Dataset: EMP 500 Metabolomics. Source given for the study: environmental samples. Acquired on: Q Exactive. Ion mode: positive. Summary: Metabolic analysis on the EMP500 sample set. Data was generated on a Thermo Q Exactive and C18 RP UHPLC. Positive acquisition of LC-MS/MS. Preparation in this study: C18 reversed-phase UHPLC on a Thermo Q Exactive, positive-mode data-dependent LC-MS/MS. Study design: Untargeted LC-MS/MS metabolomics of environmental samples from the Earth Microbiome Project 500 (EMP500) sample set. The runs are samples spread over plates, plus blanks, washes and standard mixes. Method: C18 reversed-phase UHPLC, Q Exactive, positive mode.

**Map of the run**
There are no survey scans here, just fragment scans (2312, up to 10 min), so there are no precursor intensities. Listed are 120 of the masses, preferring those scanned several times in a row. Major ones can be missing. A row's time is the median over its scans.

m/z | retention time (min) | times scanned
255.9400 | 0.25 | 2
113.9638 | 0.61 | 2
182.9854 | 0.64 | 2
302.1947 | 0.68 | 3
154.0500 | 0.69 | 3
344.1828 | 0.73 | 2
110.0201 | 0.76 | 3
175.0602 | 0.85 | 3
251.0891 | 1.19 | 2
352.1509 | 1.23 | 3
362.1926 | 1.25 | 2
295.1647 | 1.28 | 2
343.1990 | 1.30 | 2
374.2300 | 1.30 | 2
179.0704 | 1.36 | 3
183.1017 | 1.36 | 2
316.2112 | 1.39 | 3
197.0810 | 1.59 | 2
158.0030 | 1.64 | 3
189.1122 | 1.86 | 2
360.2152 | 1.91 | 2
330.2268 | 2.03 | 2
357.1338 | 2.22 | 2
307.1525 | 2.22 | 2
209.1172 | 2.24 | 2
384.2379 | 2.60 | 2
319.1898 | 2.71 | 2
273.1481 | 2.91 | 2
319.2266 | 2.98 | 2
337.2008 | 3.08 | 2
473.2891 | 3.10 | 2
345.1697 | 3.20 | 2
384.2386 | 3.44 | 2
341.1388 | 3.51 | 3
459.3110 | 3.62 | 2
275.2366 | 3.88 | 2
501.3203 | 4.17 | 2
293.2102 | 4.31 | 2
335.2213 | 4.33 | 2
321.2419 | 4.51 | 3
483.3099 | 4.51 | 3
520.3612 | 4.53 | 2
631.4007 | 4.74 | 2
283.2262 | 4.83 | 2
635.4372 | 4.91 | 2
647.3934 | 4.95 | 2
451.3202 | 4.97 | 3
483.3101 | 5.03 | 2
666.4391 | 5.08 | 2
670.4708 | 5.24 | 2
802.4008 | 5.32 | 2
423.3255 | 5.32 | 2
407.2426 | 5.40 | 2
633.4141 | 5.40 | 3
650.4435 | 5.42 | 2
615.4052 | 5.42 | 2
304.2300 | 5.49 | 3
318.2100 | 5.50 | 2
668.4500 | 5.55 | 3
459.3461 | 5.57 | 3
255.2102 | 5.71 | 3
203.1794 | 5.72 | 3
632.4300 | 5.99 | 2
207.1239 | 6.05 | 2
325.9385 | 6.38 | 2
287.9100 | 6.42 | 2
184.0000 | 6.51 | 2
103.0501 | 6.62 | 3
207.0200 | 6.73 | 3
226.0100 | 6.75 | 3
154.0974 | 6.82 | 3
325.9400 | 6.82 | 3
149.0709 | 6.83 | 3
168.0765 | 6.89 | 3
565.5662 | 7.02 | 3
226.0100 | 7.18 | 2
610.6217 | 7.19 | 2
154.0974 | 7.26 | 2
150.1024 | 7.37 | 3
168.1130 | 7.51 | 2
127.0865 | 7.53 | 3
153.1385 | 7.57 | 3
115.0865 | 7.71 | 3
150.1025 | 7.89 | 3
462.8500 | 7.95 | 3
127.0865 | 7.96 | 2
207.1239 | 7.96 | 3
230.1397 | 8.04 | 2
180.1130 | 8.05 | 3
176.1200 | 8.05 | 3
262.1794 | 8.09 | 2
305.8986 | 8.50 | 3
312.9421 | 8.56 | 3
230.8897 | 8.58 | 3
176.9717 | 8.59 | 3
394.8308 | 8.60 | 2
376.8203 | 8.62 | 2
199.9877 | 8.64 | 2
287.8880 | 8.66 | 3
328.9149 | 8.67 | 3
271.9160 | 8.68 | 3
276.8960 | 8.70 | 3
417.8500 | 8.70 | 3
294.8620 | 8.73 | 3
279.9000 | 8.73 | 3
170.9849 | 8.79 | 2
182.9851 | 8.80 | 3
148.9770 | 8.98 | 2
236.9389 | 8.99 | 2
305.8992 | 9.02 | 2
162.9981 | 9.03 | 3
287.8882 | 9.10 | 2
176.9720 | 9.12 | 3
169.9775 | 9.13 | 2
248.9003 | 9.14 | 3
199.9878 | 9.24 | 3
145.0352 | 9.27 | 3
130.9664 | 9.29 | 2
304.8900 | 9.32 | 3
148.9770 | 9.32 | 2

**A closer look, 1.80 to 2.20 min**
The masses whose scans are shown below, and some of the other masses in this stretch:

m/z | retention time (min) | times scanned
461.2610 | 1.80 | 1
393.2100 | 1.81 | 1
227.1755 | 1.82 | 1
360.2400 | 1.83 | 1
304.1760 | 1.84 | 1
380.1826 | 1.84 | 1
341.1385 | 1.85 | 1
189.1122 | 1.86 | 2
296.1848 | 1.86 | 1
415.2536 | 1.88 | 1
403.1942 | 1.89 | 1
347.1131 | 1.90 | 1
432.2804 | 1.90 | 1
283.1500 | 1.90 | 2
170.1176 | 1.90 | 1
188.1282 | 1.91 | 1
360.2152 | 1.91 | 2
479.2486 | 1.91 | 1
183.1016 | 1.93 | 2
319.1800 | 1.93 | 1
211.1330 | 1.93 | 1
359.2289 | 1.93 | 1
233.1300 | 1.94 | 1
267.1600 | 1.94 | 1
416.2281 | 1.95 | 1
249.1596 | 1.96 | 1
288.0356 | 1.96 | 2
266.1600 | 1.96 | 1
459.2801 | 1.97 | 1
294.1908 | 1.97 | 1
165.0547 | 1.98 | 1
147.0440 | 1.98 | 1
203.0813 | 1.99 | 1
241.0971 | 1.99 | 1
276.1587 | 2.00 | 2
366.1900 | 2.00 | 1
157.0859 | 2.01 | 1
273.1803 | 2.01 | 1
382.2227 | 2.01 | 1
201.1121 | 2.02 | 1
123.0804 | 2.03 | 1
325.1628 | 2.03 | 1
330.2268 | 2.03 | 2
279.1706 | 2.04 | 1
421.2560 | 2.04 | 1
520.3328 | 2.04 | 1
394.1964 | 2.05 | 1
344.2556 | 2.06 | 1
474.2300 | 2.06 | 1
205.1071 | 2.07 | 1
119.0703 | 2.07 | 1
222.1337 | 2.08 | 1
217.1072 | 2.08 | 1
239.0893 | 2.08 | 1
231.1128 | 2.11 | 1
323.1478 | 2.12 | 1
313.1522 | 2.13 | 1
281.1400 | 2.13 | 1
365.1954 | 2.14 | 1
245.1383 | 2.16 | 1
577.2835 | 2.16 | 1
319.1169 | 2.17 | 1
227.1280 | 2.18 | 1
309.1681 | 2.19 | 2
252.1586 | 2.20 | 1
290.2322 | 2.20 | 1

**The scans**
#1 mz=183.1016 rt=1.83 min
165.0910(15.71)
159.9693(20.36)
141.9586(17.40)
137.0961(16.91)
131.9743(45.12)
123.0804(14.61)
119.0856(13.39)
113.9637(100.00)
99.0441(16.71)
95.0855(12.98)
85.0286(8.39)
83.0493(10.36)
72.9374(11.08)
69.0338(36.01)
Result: Best ion formula, uncertain: C10H15O3+. Much of the strong signal is not assigned to this ion.

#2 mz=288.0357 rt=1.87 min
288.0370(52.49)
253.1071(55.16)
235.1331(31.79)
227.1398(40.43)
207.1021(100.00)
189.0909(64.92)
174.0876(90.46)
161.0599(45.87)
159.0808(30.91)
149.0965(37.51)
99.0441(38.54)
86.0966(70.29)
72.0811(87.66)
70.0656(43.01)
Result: Ion formula C11H14NO4S2+; adduct and structure open. This scan alone may not settle the call.

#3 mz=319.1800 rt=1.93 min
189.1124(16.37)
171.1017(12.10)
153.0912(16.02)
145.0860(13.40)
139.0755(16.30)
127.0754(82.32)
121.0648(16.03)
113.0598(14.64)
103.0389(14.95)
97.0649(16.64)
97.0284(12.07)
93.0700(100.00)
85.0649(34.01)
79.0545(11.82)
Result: Small ions: 127.0754 C7H11O2+, 121.0648 C8H9O+, 113.0598 C6H9O2+, 103.0389 C4H7O3+, 97.0649 C6H9O+, 97.0284 C5H5O2+, 93.0700 C7H9+, 85.0649 C5H9O+, 79.0545 C6H7+. Candidate ion formulas, none certain: C13H27N4O3S+, score 0.31.

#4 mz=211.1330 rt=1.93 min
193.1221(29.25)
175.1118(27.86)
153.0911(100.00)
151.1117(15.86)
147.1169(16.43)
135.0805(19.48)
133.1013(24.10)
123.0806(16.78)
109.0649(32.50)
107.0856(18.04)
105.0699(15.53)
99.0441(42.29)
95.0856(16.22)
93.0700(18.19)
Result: Ion formula C12H19O3+; adduct and structure open. Estimated probability 1.00.
Fragment ions:
193.1221 C12H17O2+ loss of H2O
175.1118 C12H15O+ loss of 2 H2O
153.0911 C9H13O2+ loss of C3H6O
151.1117 C10H15O+ loss of C2H4O2
135.0805 C9H11O+ loss of C3H8O2
123.0806 C8H11O+ loss of C4H8O2
109.0649 C7H9O+ loss of C5H10O2
107.0856 C8H11+ loss of C4H8O3
105.0699 C8H9+ loss of C4H10O3
99.0441 C5H7O2+ loss of C7H12O
95.0856 C7H11+ loss of C5H8O3
93.0700 C7H9+ loss of C5H10O3

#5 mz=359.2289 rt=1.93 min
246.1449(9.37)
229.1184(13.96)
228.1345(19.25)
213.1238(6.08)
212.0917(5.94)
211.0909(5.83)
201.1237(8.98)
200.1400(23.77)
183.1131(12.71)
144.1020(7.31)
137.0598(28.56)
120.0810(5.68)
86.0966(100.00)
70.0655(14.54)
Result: [M+H]+ of C16H30N4O5; a weak lead is Leu-Asn-Ile, CCC(C)C(NC(=O)C(CC(N)=O)NC(=O)C(N)CC(C)C)C(=O)O or something close to it. Estimated probability 0.51.
Possible structures for C16H30N4O5 [M+H]+ (probability):
0.17 Leu-Asn-Ile, CCC(C)C(NC(=O)C(CC(N)=O)NC(=O)C(N)CC(C)C)C(=O)O
0.12 Ile-Asn-Ile, CCC(C)C(N)C(=O)NC(CC(N)=O)C(=O)NC(C(=O)O)C(C)CC
0.07 Ile-Asn-Leu, CCC(C)C(N)C(=O)NC(CC(N)=O)C(=O)NC(CC(C)C)C(=O)O
0.06 Leu-Asn-Leu, CC(C)CC(N)C(=O)NC(CC(N)=O)C(=O)NC(CC(C)C)C(=O)O
0.58 not listed
Fragment ions:
246.1449 C10H20N3O4+ loss of C6H11NO
229.1184 C10H17N2O4+ loss of C6H14N2O
228.1345 C10H18N3O3+ loss of C6H13NO2
213.1238 C10H17N2O3+ loss of C6H14N2O2
212.0917 C10H14NO4+ loss of C6H17N3O
201.1237 C9H17N2O3+ loss of C7H14N2O2
200.1400 C9H18N3O2+ loss of C7H13NO3
183.1131 C9H15N2O2+ loss of C7H16N2O3
144.1020 C7H14NO2+
137.0598 C8H9O2+
120.0810 C8H10N+
86.0966 C5H12N+
70.0655 C4H8N+

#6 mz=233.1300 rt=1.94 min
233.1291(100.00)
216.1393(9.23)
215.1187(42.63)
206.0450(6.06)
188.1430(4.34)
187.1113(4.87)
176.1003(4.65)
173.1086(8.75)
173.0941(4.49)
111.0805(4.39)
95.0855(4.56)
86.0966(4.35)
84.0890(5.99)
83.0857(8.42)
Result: Neutral losses: H2O to 215.1187, C2H4O2 to 173.1086. Small ions: 111.0805 C7H11O+, 95.0855 C7H11+, 86.0966 C5H12N+, 83.0857 C6H11+.

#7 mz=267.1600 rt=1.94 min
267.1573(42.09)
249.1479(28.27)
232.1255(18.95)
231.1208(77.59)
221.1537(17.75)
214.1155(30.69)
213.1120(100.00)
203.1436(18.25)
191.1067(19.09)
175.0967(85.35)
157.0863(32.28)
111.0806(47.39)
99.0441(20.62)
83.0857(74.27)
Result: Best ion formula, uncertain: C15H23O4+. This scan alone may not settle the call. Estimated probability 0.76.
Fragment ions:
267.1573 C15H23O4+ (precursor)
249.1479 C15H21O3+ loss of H2O
221.1537 C14H21O2+ loss of CH2O2
213.1120 C11H17O4+ loss of C4H6
203.1436 C14H19O+ loss of CH2O2 + H2O
191.1067 C12H15O2+ loss of C3H8O2
175.0967 C8H15O4+ loss of C7H8
157.0863 C8H13O3+ loss of C7H10O
111.0806 C7H11O+ loss of C8H12O3
99.0441 C5H7O2+ loss of C10H16O2
83.0857 C6H11+ loss of C9H12O4

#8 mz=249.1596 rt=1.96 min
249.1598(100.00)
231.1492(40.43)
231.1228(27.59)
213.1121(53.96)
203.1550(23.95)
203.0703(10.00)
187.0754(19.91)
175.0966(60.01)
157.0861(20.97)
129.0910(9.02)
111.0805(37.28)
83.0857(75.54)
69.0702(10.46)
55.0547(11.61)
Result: Best ion formula, uncertain: C14H21N2O2+. Estimated probability 0.76.
Fragment ions:
249.1598 C14H21N2O2+ (precursor)
231.1492 C14H19N2O+ loss of H2O
203.1550 C13H19N2+ loss of CH2O2
129.0910 C7H13O2+ loss of C7H8N2
111.0805 C7H11O+ loss of C7H10N2O
83.0857 C6H11+ loss of C8H10N2O2
69.0702 C5H9+ loss of C9H12N2O2
55.0547 C4H7+ loss of C10H14N2O2

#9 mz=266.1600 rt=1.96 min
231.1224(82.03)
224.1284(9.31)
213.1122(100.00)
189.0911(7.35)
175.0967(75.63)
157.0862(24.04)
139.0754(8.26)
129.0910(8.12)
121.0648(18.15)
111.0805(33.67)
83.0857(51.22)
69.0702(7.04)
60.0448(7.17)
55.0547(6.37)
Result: A weak lead: MG 8:1;O2, C11H20O6, [M+NH4]+. Estimated probability 0.76.
Fragment ions:
231.1224 C11H19O5+ loss of H2O + NH3
213.1122 C11H17O4+ loss of 2 H2O + NH3
175.0967 C8H15O4+ loss of C3H9NO2
157.0862 C8H13O3+
139.0754 C8H11O2+
129.0910 C7H13O2+ loss of C4H11NO4
121.0648 C8H9O+
111.0805 C7H11O+
83.0857 C6H11+ loss of C5H13NO6
69.0702 C5H9+ loss of C6H15NO6
55.0547 C4H7+

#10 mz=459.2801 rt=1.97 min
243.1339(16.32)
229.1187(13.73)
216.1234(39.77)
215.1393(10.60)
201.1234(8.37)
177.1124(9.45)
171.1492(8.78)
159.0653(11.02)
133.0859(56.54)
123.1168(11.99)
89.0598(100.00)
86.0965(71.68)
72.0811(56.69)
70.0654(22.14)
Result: C21H39N4O7+; most likely C21H38N4O7 as [M+H]+. No structure assigned. Estimated probability 0.88.
Fragment ions:
243.1339 C11H19N2O4+
229.1187 C10H17N2O4+
216.1234 C10H18NO4+
215.1393 C10H19N2O3+
201.1234 C9H17N2O3+
177.1124 C8H17O4+
171.1492 C9H19N2O+
159.0653 C7H11O4+
123.1168 C9H15+
89.0598 C4H9O2+
86.0965 C5H12N+
72.0811 C4H10N+
70.0654 C4H8N+

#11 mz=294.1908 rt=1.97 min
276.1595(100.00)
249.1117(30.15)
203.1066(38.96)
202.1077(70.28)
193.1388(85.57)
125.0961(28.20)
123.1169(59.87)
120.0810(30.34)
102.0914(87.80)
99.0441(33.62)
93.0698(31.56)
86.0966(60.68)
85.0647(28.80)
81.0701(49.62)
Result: Best ion formula, uncertain: C13H28NO6+. This scan alone may not settle the call. Estimated probability 0.81.
Possible structures for C13H24O6 [M+NH4]+ (probability):
0.13 C#CCOCCOCCOCCOCCOCCO
0.87 not listed
Fragment ions:
125.0961 C8H13O+
123.1169 C9H15+
120.0810 C8H10N+
102.0914 C5H12NO+ loss of C8H16O5
99.0441 C5H7O2+
93.0698 C7H9+
86.0966 C5H12N+
85.0647 C5H9O+
81.0701 C6H9+

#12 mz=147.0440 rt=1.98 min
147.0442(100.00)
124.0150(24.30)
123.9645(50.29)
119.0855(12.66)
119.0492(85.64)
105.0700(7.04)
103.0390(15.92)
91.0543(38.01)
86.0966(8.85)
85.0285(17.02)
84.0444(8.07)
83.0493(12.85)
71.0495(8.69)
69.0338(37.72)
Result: Neutral losses: CO to 119.0492. Small ions: 91.0543 C7H7+, 84.0444 C4H6NO+, 83.0493 C5H7O+, 71.0495 C4H7O+, 69.0338 C4H5O+.

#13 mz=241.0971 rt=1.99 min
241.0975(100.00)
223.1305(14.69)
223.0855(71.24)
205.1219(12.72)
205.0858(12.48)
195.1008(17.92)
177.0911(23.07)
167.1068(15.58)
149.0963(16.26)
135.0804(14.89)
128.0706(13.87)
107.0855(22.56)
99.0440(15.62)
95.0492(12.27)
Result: Ion formula C14H13N2O2+; adduct and structure open.

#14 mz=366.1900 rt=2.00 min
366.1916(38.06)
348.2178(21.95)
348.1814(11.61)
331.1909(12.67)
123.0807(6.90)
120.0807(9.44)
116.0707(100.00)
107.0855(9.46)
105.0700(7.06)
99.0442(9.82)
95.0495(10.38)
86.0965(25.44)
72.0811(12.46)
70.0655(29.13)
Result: Best ion formula, uncertain: C19H28NO6+. Estimated probability 0.83.
Possible structures for C19H27NO6 [M+H]+ (probability):
0.12 pulchellamine B, C=C1CC(O)C2C(CNCCCC(=O)O)C(=O)OC2C2C(=C)C(O)CC12
0.04 CC(=O)OCCC=CCC1C(=O)CCC1CC(=O)N1CCCC1C(=O)O (in silico)
0.84 not listed
Fragment ions:
366.1916 C19H28NO6+ (precursor)
348.1814 C19H26NO5+ loss of H2O
123.0807 C8H11O+
120.0807 C8H10N+
116.0707 C5H10NO2+
107.0855 C8H11+
105.0700 C8H9+
99.0442 C5H7O2+
95.0495 C6H7O+
86.0965 C5H12N+
72.0811 C4H10N+
70.0655 C4H8N+

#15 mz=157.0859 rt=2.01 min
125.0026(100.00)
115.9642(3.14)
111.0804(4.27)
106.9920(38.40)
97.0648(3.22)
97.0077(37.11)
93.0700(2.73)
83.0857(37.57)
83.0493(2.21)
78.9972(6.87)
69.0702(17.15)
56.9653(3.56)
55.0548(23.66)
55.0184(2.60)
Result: Best ion formula, uncertain: C8H13O3+. Possibly formed in the source. Much of the strong signal is not assigned to this ion.

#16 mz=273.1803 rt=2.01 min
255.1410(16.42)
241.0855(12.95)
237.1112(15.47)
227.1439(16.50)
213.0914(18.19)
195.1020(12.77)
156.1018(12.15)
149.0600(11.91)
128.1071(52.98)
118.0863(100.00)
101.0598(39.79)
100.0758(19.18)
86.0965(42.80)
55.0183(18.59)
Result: Small ions: 128.1071 C7H14NO+, 118.0863 C5H12NO2+, 101.0598 C5H9O2+, 100.0758 C5H10NO+, 86.0965 C5H12N+, 55.0183 C3H3O+. Candidate ion formulas, none certain: C13H25N2O4+, score 0.24.

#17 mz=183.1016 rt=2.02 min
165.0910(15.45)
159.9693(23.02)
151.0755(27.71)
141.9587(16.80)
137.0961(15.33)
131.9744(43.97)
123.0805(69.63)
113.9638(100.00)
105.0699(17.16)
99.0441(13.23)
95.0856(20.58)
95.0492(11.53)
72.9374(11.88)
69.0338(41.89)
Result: C10H15O3+; most likely C10H14O3 as [M+H]+. No structure assigned. Estimated probability 0.72.
Fragment ions:
165.0910 C10H13O2+ loss of H2O
151.0755 C9H11O2+ loss of CH4O
137.0961 C9H13O+ loss of CH2O2
123.0805 C8H11O+ loss of C2H4O2
105.0699 C8H9+ loss of C2H6O3
99.0441 C5H7O2+ loss of C5H8O
95.0856 C7H11+ loss of C3H4O3
95.0492 C6H7O+ loss of C4H8O2
69.0338 C4H5O+ loss of C6H10O2

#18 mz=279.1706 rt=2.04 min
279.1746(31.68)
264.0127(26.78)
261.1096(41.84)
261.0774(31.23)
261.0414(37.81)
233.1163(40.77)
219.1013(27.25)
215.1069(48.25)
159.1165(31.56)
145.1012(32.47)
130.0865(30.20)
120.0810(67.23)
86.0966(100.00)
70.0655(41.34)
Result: [M+H]+ of C15H22N2O3; a weak lead is H-Leu-Phe-OH, CC(C)CC(N)C(=O)NC(Cc1ccccc1)C(=O)O or something close to it. This scan alone may not settle the call. Estimated probability 0.69.
Possible structures for C15H22N2O3 [M+H]+ (probability):
0.19 H-Leu-Phe-OH, CC(C)CC(N)C(=O)NC(Cc1ccccc1)C(=O)O
0.03 H-Ile-Phe, CCC(C)C(N)C(=O)NC(Cc1ccccc1)C(=O)O
0.78 not listed
Fragment ions:
233.1163 C14H17O3+ loss of CH6N2
219.1013 C13H15O3+ loss of C2H8N2
215.1069 C14H15O2+
130.0865 C6H12NO2+ loss of C9H11NO
120.0810 C8H10N+ loss of C7H13NO3
86.0966 C5H12N+ loss of C10H11NO3
70.0655 C4H8N+

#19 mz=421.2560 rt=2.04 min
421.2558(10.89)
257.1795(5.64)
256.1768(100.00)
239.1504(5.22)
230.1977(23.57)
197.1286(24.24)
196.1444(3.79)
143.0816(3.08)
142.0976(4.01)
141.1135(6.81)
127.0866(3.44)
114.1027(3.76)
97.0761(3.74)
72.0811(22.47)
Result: C20H33N6O4+; most likely C20H32N6O4 as [M+H]+. No structure assigned. Estimated probability 0.74. Likely class: Carboxylic acids and derivatives.
Fragment ions:
421.2558 C20H33N6O4+ (precursor)
256.1768 C11H22N5O2+ loss of C9H11NO2
239.1504 C11H19N4O2+ loss of C9H14N2O2
230.1977 C10H24N5O+ loss of C10H9NO3
197.1286 C10H17N2O2+
142.0976 C6H12N3O+
141.1135 C6H13N4+
72.0811 C4H10N+

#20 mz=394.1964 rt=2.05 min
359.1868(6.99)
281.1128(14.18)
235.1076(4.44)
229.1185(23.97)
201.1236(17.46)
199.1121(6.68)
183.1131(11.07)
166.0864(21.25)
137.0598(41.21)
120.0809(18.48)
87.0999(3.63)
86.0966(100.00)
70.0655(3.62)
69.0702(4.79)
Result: C19H28N3O6+; most likely C19H27N3O6 as [M+H]+. No structure assigned. Estimated probability 0.97.
Fragment ions:
281.1128 C13H17N2O5+ loss of C6H11NO
235.1076 C12H15N2O3+ loss of C7H13NO3
229.1185 C10H17N2O4+ loss of C9H11NO2
201.1236 C9H17N2O3+ loss of C10H11NO3
199.1121 C14H15O+ loss of C5H13N3O5
183.1131 C9H15N2O2+
166.0864 C9H12NO2+
137.0598 C8H9O2+
120.0809 C8H10N+
86.0966 C5H12N+
69.0702 C5H9+

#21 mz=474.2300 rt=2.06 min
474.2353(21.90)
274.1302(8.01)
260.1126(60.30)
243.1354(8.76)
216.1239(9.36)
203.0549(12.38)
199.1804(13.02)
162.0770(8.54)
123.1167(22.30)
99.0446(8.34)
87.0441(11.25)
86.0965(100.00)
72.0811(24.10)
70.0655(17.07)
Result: Best ion formula, uncertain: C20H37NNaO10+. Another ion of the same compound would help confirm this. Estimated probability 0.80.
Fragment ions:
474.2353 C20H37NNaO10+ (precursor)
260.1126 C11H18NO6+
216.1239 C10H18NO4+
203.0549 C8H11O6+
162.0770 C6H12NO4+
123.1167 C9H15+
99.0446 C5H7O2+
87.0441 C4H7O2+
86.0965 C5H12N+
72.0811 C4H10N+
70.0655 C4H8N+

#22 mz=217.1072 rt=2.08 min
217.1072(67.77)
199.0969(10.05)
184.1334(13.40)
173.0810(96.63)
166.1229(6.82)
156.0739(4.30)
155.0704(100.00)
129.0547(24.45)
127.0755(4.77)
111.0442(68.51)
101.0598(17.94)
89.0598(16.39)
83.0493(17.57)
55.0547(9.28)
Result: [M+H]+ of C10H16O5; best candidate, uncertain: Lactone G (AA-DEG), O=C1CCCCC(=O)OCCOCCO1. Estimated probability 0.62.
Possible structures for C10H16O5 [M+H]+ (probability):
0.62 Lactone G (AA-DEG), O=C1CCCCC(=O)OCCOCCO1
0.38 not listed
Fragment ions:
217.1072 C10H17O5+ (precursor)
199.0969 C10H15O4+ loss of H2O
173.0810 C8H13O4+ loss of C2H4O
155.0704 C8H11O3+ loss of C2H6O2
129.0547 C6H9O3+ loss of C4H8O2
127.0755 C7H11O2+ loss of C3H6O3
111.0442 C6H7O2+ loss of C4H10O3
101.0598 C5H9O2+ loss of C5H8O3
89.0598 C4H9O2+ loss of C6H8O3
83.0493 C5H7O+ loss of C5H10O4
55.0547 C4H7+ loss of C6H10O5

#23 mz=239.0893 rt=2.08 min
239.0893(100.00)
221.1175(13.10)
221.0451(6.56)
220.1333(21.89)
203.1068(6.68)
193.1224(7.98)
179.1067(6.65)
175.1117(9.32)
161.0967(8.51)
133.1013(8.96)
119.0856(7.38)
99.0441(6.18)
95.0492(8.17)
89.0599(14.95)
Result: Appears at about the same time as scan 22, and together they fit one molecule, C10H16O5, as [M+H]+ there and [M+Na]+ here. The ion is then C10H16NaO5+.
Fragment ions:
239.0893 C10H16NaO5+ (precursor)
119.0856 C9H11+
99.0441 C5H7O2+ loss of C5H9NaO3
95.0492 C6H7O+ loss of C4H9NaO4
89.0599 C4H9O2+ loss of C6H7NaO3

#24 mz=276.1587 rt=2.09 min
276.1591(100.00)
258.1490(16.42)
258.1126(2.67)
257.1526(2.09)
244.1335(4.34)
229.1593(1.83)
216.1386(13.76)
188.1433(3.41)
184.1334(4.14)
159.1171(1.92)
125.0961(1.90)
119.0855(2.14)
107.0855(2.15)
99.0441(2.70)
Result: Best ion formula, uncertain: C16H22NO3+. Estimated probability 0.88.
Possible structures for C16H21NO3 [M+H]+ (probability):
0.20 Annotine, CC12CC34C5CCCN3CC=CC4(O)C1CC5OC2=O
0.04 CC=CC1(C=CC)C(=O)N(O)C(=O)C1(C=CC)C=CC
0.76 not listed
Fragment ions:
276.1591 C16H22NO3+ (precursor)
258.1490 C16H20NO2+ loss of H2O
244.1335 C15H18NO2+ loss of CH4O
216.1386 C14H18NO+ loss of C2H4O2
188.1433 C13H18N+ loss of C3H4O3
184.1334 C10H18NO2+ loss of C6H4O
125.0961 C8H13O+ loss of C8H9NO2
119.0855 C9H11+ loss of C7H11NO3
107.0855 C8H11+ loss of C8H11NO3
99.0441 C5H7O2+ loss of C11H15NO

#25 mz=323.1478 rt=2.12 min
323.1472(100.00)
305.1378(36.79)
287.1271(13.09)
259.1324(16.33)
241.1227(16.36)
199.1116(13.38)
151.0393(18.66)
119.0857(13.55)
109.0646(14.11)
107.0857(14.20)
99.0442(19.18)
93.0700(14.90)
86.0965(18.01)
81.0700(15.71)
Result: Neutral losses: H2O to 305.1378, 2 H2O to 287.1271, CH2O2 + H2O to 259.1324. Small ions: 119.0857 C9H11+, 107.0857 C8H11+, 99.0442 C5H7O2+, 93.0700 C7H9+, 86.0965 C5H12N+, 81.0700 C6H9+.

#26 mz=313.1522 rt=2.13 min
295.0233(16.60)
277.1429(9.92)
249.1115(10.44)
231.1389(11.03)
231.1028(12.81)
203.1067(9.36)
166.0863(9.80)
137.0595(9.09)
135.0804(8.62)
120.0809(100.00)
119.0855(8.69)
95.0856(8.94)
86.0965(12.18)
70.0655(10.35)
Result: Small ions: 120.0809 C8H10N+, 119.0855 C9H11+, 95.0856 C7H11+, 86.0965 C5H12N+, 70.0655 C4H8N+.

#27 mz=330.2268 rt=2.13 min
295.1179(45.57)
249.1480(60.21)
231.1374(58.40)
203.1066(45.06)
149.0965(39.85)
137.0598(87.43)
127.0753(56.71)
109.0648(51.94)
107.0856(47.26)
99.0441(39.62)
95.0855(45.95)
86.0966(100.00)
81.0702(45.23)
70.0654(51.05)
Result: Best ion formula, uncertain: C17H32NO5+. Estimated probability 0.60.
Fragment ions:
249.1480 C15H21O3+
231.1374 C15H19O2+
149.0965 C10H13O+
137.0598 C8H9O2+
127.0753 C7H11O2+
109.0648 C7H9O+
107.0856 C8H11+
99.0441 C5H7O2+
95.0855 C7H11+
86.0966 C5H12N+
81.0702 C6H9+
70.0654 C4H8N+

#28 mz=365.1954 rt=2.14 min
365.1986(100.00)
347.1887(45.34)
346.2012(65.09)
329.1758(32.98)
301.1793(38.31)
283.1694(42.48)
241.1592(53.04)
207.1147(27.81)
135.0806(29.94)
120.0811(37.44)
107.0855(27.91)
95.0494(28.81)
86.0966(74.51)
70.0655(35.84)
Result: Neutral losses: 2 H2O to 329.1758, CH2O2 + H2O to 301.1793. Small ions: 135.0806 C9H11O+, 120.0811 C8H10N+, 107.0855 C8H11+, 95.0494 C6H7O+, 86.0966 C5H12N+, 70.0655 C4H8N+.

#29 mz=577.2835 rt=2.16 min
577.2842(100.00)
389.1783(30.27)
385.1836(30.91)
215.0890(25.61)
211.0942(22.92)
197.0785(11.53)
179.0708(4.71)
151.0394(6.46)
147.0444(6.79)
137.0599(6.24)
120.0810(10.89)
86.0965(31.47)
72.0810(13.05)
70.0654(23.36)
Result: Small ions: 120.0810 C8H10N+, 86.0965 C5H12N+, 72.0810 C4H10N+, 70.0654 C4H8N+.

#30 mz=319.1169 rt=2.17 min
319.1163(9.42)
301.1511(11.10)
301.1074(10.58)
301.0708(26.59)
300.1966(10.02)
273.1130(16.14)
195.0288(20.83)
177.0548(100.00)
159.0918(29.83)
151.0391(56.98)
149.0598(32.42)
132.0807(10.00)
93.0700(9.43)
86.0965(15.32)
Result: Neutral losses: H2O to 301.1074, CH2O2 to 273.1130. Small ions: 159.0918 C10H11N2+, 132.0807 C9H10N+, 93.0700 C7H9+, 86.0965 C5H12N+.

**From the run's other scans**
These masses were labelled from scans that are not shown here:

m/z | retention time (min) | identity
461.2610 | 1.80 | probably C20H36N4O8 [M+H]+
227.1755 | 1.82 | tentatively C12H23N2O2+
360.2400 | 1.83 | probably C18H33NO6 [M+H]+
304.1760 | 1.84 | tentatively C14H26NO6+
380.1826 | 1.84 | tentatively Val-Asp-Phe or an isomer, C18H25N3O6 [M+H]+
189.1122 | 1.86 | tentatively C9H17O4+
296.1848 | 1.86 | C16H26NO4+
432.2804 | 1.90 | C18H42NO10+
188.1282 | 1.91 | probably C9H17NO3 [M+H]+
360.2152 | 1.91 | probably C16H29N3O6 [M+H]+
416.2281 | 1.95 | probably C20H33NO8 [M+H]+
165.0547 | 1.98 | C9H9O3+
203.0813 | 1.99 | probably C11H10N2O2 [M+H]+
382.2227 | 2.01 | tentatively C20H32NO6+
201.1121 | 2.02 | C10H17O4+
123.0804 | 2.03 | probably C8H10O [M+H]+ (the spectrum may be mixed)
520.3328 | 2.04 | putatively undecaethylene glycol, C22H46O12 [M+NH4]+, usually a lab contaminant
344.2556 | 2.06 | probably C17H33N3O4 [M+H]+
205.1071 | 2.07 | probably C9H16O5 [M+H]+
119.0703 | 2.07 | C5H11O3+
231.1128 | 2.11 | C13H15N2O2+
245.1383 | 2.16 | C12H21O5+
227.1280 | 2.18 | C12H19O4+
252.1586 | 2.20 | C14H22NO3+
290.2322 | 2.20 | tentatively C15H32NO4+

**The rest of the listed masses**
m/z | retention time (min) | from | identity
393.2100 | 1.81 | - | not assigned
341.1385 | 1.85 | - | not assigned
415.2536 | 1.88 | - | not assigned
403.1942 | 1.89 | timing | probably [M+2Na-H]+ of the molecule that gives 359.2289 (tentatively Leu-Asn-Ile or an isomer)
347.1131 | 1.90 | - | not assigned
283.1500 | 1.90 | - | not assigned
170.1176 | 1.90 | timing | probably [M+H-H2O]+ of the molecule that gives 188.1282 (C9H17NO3)
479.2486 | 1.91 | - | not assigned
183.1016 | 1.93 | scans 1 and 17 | probably C10H14O3 [M+H]+
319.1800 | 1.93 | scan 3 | not assigned
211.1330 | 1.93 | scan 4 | C12H19O3+
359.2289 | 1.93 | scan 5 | tentatively Leu-Asn-Ile or an isomer, C16H30N4O5 [M+H]+
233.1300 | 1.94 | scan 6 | not assigned
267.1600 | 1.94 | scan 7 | tentatively C15H23O4+
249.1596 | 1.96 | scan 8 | tentatively C14H21N2O2+
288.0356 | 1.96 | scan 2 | probably C11H14NO4S2+
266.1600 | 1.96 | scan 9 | tentatively MG 8:1;O2, C11H20O6 [M+NH4]+
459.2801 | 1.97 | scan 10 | probably C21H38N4O7 [M+H]+
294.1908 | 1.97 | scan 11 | tentatively C13H28NO6+
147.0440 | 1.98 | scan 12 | not assigned
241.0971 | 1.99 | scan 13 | probably C14H13N2O2+
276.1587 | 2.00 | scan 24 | tentatively C16H22NO3+
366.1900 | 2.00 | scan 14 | tentatively C19H28NO6+
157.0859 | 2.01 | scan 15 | tentatively C8H13O3+ (the spectrum may be mixed)
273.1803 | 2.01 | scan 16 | not assigned
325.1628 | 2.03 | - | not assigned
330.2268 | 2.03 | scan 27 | tentatively C17H32NO5+
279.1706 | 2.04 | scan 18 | tentatively H-Leu-Phe-OH or an isomer, C15H22N2O3 [M+H]+
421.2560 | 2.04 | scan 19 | probably C20H32N6O4 [M+H]+
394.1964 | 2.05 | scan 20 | probably C19H27N3O6 [M+H]+
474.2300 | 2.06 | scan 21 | tentatively C20H37NNaO10+
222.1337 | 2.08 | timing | probably [M+NH4]+ of the molecule that gives 205.1071 (C9H16O5)
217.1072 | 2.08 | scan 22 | tentatively Lactone G (AA-DEG), C10H16O5 [M+H]+, usually a lab contaminant
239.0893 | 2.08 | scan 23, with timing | probably [M+Na]+ of the molecule that gives 217.1072 (tentatively Lactone G (AA-DEG)), usually a lab contaminant
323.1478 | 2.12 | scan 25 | not assigned
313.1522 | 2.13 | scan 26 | not assigned
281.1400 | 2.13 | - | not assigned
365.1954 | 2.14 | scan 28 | not assigned
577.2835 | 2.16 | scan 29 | not assigned
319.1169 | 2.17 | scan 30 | not assigned
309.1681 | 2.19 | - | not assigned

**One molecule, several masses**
- At 1.91 min, 2 masses probably come from one molecule, C9H17NO3: 188.1282 [M+H]+ and 170.1176 [M+H-H2O]+.
- At 1.93 min, 2 masses probably come from one molecule, tentatively Leu-Asn-Ile or an isomer (C16H30N4O5): 359.2289 [M+H]+ and 403.1942 [M+2Na-H]+.
- At 2.07 min, 2 masses probably come from one molecule, C9H16O5: 205.1071 [M+H]+ and 222.1337 [M+NH4]+.
- At 2.08 min, 2 masses probably come from one molecule, tentatively Lactone G (AA-DEG) (C10H16O5), usually a lab contaminant: 217.1072 [M+H]+ and 239.0893 [M+Na]+.